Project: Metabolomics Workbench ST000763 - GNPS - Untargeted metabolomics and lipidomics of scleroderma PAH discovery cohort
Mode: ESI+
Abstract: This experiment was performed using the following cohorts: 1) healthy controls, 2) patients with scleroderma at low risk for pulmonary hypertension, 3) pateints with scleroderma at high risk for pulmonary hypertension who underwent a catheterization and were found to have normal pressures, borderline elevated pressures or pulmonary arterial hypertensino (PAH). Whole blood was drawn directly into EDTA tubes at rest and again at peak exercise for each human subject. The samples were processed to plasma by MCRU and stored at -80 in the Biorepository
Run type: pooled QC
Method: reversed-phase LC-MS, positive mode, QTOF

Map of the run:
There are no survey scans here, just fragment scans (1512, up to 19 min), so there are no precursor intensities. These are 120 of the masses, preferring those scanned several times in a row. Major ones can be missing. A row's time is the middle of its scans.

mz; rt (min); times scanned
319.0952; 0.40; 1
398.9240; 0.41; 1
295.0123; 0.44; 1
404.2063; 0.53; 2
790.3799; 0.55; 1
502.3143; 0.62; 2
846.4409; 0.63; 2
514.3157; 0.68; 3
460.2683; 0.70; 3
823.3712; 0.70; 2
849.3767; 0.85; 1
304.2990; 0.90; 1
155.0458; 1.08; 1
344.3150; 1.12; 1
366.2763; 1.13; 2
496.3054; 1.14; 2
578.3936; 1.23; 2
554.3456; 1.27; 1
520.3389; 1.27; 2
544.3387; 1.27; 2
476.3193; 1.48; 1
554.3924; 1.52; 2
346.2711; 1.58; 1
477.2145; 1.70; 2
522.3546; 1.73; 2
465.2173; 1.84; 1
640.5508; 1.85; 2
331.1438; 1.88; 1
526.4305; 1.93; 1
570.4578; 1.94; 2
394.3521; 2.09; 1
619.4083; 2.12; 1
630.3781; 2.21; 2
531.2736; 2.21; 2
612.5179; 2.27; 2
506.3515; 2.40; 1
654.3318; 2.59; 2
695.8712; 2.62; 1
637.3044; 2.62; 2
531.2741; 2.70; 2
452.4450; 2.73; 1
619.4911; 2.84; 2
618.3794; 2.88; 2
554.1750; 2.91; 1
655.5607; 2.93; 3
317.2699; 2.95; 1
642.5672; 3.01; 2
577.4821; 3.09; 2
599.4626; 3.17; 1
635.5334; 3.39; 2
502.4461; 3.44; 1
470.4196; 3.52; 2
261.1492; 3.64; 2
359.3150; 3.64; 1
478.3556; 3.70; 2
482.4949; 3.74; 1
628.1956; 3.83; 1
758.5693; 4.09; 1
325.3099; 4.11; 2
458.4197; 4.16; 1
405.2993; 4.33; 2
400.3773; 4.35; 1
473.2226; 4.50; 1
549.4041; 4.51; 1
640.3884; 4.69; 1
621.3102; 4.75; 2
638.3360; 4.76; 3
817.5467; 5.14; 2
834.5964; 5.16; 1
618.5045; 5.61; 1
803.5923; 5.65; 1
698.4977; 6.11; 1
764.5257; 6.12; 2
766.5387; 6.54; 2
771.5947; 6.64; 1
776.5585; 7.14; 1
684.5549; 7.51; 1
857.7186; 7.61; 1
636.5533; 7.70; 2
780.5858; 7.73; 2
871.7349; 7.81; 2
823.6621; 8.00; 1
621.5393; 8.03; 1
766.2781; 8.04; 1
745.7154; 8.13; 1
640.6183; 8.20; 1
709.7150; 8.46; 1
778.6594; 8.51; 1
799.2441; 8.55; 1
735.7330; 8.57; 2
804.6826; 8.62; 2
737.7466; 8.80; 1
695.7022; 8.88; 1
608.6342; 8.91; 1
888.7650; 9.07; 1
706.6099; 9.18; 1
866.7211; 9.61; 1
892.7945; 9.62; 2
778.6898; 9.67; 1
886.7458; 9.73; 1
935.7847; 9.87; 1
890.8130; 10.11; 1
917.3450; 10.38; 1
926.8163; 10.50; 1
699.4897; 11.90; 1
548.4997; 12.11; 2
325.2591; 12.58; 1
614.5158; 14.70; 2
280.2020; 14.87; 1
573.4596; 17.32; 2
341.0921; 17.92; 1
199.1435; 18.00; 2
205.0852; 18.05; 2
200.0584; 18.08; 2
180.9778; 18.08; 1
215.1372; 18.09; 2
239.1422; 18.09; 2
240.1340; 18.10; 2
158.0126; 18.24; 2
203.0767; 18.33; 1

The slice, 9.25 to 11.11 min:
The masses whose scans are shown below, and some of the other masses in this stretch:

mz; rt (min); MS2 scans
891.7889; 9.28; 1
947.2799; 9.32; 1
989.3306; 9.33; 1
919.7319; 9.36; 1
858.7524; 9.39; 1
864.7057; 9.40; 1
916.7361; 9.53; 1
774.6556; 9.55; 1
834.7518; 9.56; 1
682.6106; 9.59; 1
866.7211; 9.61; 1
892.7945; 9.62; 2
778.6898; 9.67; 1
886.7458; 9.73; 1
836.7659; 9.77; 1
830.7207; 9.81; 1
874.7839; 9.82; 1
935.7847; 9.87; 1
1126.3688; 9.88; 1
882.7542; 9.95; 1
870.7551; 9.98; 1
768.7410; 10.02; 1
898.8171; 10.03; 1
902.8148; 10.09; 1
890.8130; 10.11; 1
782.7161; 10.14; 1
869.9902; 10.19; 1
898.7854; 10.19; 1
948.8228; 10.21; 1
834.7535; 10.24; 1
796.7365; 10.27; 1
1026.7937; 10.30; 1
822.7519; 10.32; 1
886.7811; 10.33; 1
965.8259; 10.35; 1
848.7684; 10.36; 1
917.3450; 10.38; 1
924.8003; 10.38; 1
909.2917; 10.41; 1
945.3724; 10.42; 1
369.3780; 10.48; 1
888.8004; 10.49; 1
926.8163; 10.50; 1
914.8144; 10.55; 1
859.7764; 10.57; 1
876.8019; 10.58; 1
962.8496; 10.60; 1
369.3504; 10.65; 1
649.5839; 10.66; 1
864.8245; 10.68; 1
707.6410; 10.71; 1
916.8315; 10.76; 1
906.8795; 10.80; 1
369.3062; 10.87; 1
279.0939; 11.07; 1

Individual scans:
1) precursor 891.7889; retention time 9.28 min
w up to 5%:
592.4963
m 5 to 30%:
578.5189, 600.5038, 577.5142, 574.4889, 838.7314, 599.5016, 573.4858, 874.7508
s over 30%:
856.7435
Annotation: Best ion formula, uncertain: C55H104NO7+. What was isolated is the M+1 isotope of that ion.

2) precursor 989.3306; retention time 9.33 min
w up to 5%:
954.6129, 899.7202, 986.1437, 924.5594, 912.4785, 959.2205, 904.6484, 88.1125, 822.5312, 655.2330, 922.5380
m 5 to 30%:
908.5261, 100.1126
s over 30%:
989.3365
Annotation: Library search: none. Formula: undetermined. Fragments with one fitting formula: 100.1126 C6H14N+, 88.1125 C5H14N+.

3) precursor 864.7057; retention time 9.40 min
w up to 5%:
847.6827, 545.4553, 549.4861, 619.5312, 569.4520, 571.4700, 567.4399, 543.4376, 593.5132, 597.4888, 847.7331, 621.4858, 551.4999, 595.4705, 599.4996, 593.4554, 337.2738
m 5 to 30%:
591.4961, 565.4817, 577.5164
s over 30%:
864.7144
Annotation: The ion is best explained as C55H94NO6+.
Annotated peaks:
337.2738 C21H37O3+
543.4376 C35H59O4+
545.4553 C35H61O4+
549.4861 C35H65O4+
551.4999 C35H67O4+
565.4817 C35H65O5+
567.4399 C37H59O4+
569.4520 C37H61O4+
571.4700 C37H63O4+
577.5164 C37H69O4+
591.4961 C37H67O5+
593.4554 C39H61O4+
593.5132 C37H69O5+
595.4705 C39H63O4+
597.4888 C39H65O4+
599.4996 C39H67O4+
621.4858 C41H65O4+
847.6827 C55H91O6+ (loss of NH3)
864.7144 precursor

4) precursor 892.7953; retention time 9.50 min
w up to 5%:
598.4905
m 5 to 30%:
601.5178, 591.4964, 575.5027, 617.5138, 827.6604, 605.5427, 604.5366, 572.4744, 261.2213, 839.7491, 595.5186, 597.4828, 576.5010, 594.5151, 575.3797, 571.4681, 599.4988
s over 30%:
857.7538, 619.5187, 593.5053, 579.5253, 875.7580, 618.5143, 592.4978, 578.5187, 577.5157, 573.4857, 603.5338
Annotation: Ion formula C55H106NO7+; adduct and structure open.

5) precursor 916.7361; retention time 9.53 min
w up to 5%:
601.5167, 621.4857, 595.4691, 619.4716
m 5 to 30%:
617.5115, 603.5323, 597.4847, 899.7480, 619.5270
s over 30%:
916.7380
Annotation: Best ion formula, uncertain: C59H98NO6+.
Annotated peaks:
595.4691 C39H63O4+
597.4847 C39H65O4+
601.5167 C39H69O4+
603.5323 C39H71O4+
617.5115 C39H69O5+
619.4716 C41H63O4+
619.5270 C39H71O5+
621.4857 C41H65O4+
916.7380 precursor

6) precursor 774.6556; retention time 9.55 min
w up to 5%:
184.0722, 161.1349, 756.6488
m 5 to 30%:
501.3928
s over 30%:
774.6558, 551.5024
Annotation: Ion C48H88NO6+, likely [M+NH4]+ of C48H84O6; structure open. Estimated probability 0.94. Likely class: Glycerolipids.
Annotated peaks:
501.3928 C32H53O4+
551.5024 C35H67O4+
756.6488 C48H86NO5+ (loss of H2O)
774.6558 precursor

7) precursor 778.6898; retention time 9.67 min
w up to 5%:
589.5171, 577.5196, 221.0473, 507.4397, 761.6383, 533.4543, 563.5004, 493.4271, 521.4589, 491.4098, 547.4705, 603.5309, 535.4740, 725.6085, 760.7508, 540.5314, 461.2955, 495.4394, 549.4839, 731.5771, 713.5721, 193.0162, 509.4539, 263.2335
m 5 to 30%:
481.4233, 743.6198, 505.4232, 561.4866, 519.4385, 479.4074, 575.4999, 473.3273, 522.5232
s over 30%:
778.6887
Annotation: Ion formula C48H92NO6+; adduct and structure open. Estimated probability 1.00. Likely class: Glycerolipids.
Annotated peaks:
479.4074 C30H55O4+
481.4233 C30H57O4+
491.4098 C31H55O4+
493.4271 C31H57O4+
495.4394 C31H59O4+
505.4232 C32H57O4+
507.4397 C32H59O4+
509.4539 C32H61O4+
519.4385 C33H59O4+
521.4589 C33H61O4+
522.5232 C34H68NO2+
533.4543 C34H61O4+
535.4740 C34H63O4+
540.5314 C34H70NO3+
547.4705 C35H63O4+
549.4839 C35H65O4+
561.4866 C36H65O4+
563.5004 C36H67O4+
575.4999 C37H67O4+
577.5196 C37H69O4+
589.5171 C38H69O4+
603.5309 C39H71O4+
778.6887 precursor

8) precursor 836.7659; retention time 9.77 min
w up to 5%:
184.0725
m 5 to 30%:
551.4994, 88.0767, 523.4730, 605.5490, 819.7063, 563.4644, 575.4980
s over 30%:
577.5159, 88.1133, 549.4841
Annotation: Ion formula C52H102NO6+; adduct and structure open. Estimated probability 0.99. Likely class: Glycerolipids.
Annotated peaks:
523.4730 C33H63O4+
549.4841 C35H65O4+
551.4994 C35H67O4+
577.5159 C37H69O4+
605.5490 C39H73O4+

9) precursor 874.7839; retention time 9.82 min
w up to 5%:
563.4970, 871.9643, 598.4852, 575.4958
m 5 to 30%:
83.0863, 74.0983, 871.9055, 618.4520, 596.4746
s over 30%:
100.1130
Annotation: Ion formula C55H104NO6+; adduct and structure open. Estimated probability 0.98. Likely class: Glycerolipids.
Annotated peaks:
83.0863 C6H11+

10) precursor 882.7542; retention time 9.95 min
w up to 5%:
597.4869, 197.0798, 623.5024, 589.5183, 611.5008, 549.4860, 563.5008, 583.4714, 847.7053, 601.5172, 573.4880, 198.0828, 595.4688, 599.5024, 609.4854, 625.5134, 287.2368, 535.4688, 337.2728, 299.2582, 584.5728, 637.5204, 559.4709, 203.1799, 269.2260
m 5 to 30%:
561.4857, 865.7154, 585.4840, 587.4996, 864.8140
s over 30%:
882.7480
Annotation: Ion formula C56H100NO6+; adduct and structure open. Estimated probability 0.99. Likely class: Glycerolipids.
Annotated peaks:
197.0798 C10H13O4+
203.1799 C15H23+
269.2260 C20H29+
287.2368 C20H31O+
299.2582 C18H35O3+
337.2728 C21H37O3+
535.4688 C34H63O4+
549.4860 C35H65O4+
559.4709 C36H63O4+
561.4857 C36H65O4+
563.5008 C36H67O4+
573.4880 C37H65O4+
583.4714 C38H63O4+
585.4840 C38H65O4+
587.4996 C38H67O4+
589.5183 C38H69O4+
595.4688 C39H63O4+
597.4869 C39H65O4+
599.5024 C39H67O4+
601.5172 C39H69O4+
609.4854 C40H65O4+
611.5008 C40H67O4+
623.5024 C41H67O4+
637.5204 C42H69O4+
882.7480 precursor

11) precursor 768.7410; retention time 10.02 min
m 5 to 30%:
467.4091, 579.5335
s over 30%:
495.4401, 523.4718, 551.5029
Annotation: Ion formula C48H98NO5+; adduct and structure open. Much of the strong signal is not assigned to this ion.

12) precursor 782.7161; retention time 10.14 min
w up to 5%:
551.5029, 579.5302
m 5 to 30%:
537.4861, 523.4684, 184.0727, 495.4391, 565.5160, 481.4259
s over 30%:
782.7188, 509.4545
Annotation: TG 45:0, C48H92O6, [M+NH4]+ (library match).
Annotated peaks:
495.4391 C31H59O4+
509.4545 C32H61O4+
523.4684 C33H63O4+
551.5029 C35H67O4+
782.7188 precursor

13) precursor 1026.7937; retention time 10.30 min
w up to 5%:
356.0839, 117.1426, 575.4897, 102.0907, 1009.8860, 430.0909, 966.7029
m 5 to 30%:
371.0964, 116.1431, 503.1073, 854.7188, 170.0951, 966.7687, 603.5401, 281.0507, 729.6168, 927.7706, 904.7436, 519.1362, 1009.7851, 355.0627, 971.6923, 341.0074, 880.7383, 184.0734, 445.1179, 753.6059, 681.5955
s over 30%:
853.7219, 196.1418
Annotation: Likely siloxane background ion. A better scan would help confirm this. Estimated probability 0.93.

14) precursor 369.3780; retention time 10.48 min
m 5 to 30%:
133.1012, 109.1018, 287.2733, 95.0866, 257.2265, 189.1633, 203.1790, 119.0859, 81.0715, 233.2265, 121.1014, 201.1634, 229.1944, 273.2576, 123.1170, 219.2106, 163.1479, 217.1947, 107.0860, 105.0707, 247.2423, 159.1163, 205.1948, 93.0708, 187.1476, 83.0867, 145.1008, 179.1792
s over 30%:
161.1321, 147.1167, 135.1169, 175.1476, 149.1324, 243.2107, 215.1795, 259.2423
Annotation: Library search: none. Formula: undetermined. Fragments with one fitting formula: 163.1479 C12H19+, 161.1321 C12H17+, 159.1163 C12H15+, 149.1324 C11H17+, 147.1167 C11H15+, 145.1008 C11H13+, 135.1169 C10H15+, 133.1012 C10H13+, 123.1170 C9H15+, 121.1014 C9H13+, 119.0859 C9H11+, 109.1018 C8H13+, 107.0860 C8H11+, 105.0707 C8H9+.

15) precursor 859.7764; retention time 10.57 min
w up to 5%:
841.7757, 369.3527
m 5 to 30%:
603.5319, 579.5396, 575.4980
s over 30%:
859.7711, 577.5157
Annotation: Ion C55H103O6+, likely [M+H]+ of C55H102O6; structure open. Estimated probability 0.97.
Annotated peaks:
369.3527 C27H45+
577.5157 C37H69O4+
603.5319 C39H71O4+
859.7711 precursor

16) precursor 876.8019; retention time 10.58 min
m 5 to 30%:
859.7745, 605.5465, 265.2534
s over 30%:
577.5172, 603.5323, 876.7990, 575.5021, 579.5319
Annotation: Elutes with scan 15, and the two masses fit one molecule, C55H102O6, as [M+H]+ there and [M+NH4]+ here. Lipid: TG 52:2 (C55H102O6, [M+NH4]+).
Annotated peaks:
265.2534 C18H33O+
575.5021 C37H67O4+
577.5172 C37H69O4+
579.5319 C37H71O4+
603.5323 C39H71O4+
605.5465 C39H73O4+
859.7745 C55H103O6+ (loss of NH3)
876.7990 precursor

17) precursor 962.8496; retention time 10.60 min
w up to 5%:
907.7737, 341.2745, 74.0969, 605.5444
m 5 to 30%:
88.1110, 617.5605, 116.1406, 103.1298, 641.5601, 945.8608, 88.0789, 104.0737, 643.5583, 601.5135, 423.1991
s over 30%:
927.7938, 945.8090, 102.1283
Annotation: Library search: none. Formula: undetermined. Fragments with one fitting formula: 102.1283 C6H16N+, 88.1110 C5H14N+.

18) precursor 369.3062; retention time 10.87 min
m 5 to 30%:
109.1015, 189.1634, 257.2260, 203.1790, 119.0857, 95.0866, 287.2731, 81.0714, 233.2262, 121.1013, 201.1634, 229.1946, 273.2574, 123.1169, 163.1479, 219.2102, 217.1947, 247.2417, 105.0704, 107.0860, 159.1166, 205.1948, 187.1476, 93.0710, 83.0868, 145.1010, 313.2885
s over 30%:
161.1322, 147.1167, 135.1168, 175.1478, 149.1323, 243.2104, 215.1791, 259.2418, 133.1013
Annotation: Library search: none. Formula: undetermined. Fragments with one fitting formula: 163.1479 C12H19+, 161.1322 C12H17+, 159.1166 C12H15+, 149.1323 C11H17+, 147.1167 C11H15+, 145.1010 C11H13+, 135.1168 C10H15+, 133.1013 C10H13+, 123.1169 C9H15+, 121.1013 C9H13+, 119.0857 C9H11+, 109.1015 C8H13+, 107.0860 C8H11+, 105.0704 C8H9+.

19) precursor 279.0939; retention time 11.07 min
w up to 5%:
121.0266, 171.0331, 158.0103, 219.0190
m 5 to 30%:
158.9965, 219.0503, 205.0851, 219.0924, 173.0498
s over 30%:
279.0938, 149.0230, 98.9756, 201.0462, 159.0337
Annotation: Ion formula C18H16OP+; adduct and structure open. Much of the strong signal is not assigned to this ion.

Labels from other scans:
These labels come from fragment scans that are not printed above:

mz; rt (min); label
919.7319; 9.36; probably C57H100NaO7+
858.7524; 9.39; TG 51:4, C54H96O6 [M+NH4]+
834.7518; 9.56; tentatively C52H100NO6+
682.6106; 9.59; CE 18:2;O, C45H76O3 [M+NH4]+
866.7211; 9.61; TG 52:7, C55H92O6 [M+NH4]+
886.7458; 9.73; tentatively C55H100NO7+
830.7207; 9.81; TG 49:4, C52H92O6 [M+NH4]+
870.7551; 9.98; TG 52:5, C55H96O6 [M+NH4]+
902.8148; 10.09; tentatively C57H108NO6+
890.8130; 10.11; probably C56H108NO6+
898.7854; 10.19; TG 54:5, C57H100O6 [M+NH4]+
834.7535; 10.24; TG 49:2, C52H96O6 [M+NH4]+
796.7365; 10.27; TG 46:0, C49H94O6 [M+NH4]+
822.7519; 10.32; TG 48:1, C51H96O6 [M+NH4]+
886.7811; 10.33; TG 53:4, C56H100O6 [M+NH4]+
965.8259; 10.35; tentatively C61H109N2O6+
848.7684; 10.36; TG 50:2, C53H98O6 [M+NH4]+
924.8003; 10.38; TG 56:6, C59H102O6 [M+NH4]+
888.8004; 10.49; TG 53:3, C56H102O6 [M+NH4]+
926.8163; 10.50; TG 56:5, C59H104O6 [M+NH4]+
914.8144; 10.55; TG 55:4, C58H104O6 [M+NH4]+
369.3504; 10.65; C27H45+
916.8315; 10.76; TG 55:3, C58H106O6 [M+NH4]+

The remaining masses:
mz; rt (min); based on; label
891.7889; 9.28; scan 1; perhaps an isotope peak of C55H104NO7+
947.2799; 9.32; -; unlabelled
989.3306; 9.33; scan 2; unlabelled
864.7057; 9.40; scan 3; C55H94NO6+
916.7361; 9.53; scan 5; tentatively C59H98NO6+
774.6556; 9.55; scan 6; probably C48H84O6 [M+NH4]+
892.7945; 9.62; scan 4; probably C55H106NO7+
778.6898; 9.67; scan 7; C48H92NO6+
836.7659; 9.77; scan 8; C52H102NO6+
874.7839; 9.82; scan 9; C55H104NO6+
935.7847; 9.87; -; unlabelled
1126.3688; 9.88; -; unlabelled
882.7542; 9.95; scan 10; C56H100NO6+
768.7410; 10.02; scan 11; probably C48H98NO5+ (the spectrum may be mixed)
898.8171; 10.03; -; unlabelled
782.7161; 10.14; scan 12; putatively TG 45:0, C48H92O6 [M+NH4]+
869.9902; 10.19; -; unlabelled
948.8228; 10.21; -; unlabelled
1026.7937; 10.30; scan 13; probably a siloxane background ion
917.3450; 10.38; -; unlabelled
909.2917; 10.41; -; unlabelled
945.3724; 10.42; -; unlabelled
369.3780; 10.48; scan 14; unlabelled
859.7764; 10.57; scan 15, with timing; probably [M+H]+ of the molecule that gives 876.8019 (TG 52:2)
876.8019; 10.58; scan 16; TG 52:2, C55H102O6 [M+NH4]+
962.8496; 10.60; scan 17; unlabelled
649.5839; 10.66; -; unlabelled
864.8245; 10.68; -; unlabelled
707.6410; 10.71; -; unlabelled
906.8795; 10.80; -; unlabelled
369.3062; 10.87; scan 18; unlabelled
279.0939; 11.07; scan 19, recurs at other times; probably C18H16OP+ (the spectrum may be mixed) (perhaps background, or a peak's tail)

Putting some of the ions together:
- At 10.58 min, 2 masses probably come from one molecule, TG 52:2 (C55H102O6): 876.8019 [M+NH4]+ and 859.7764 [M+H]+.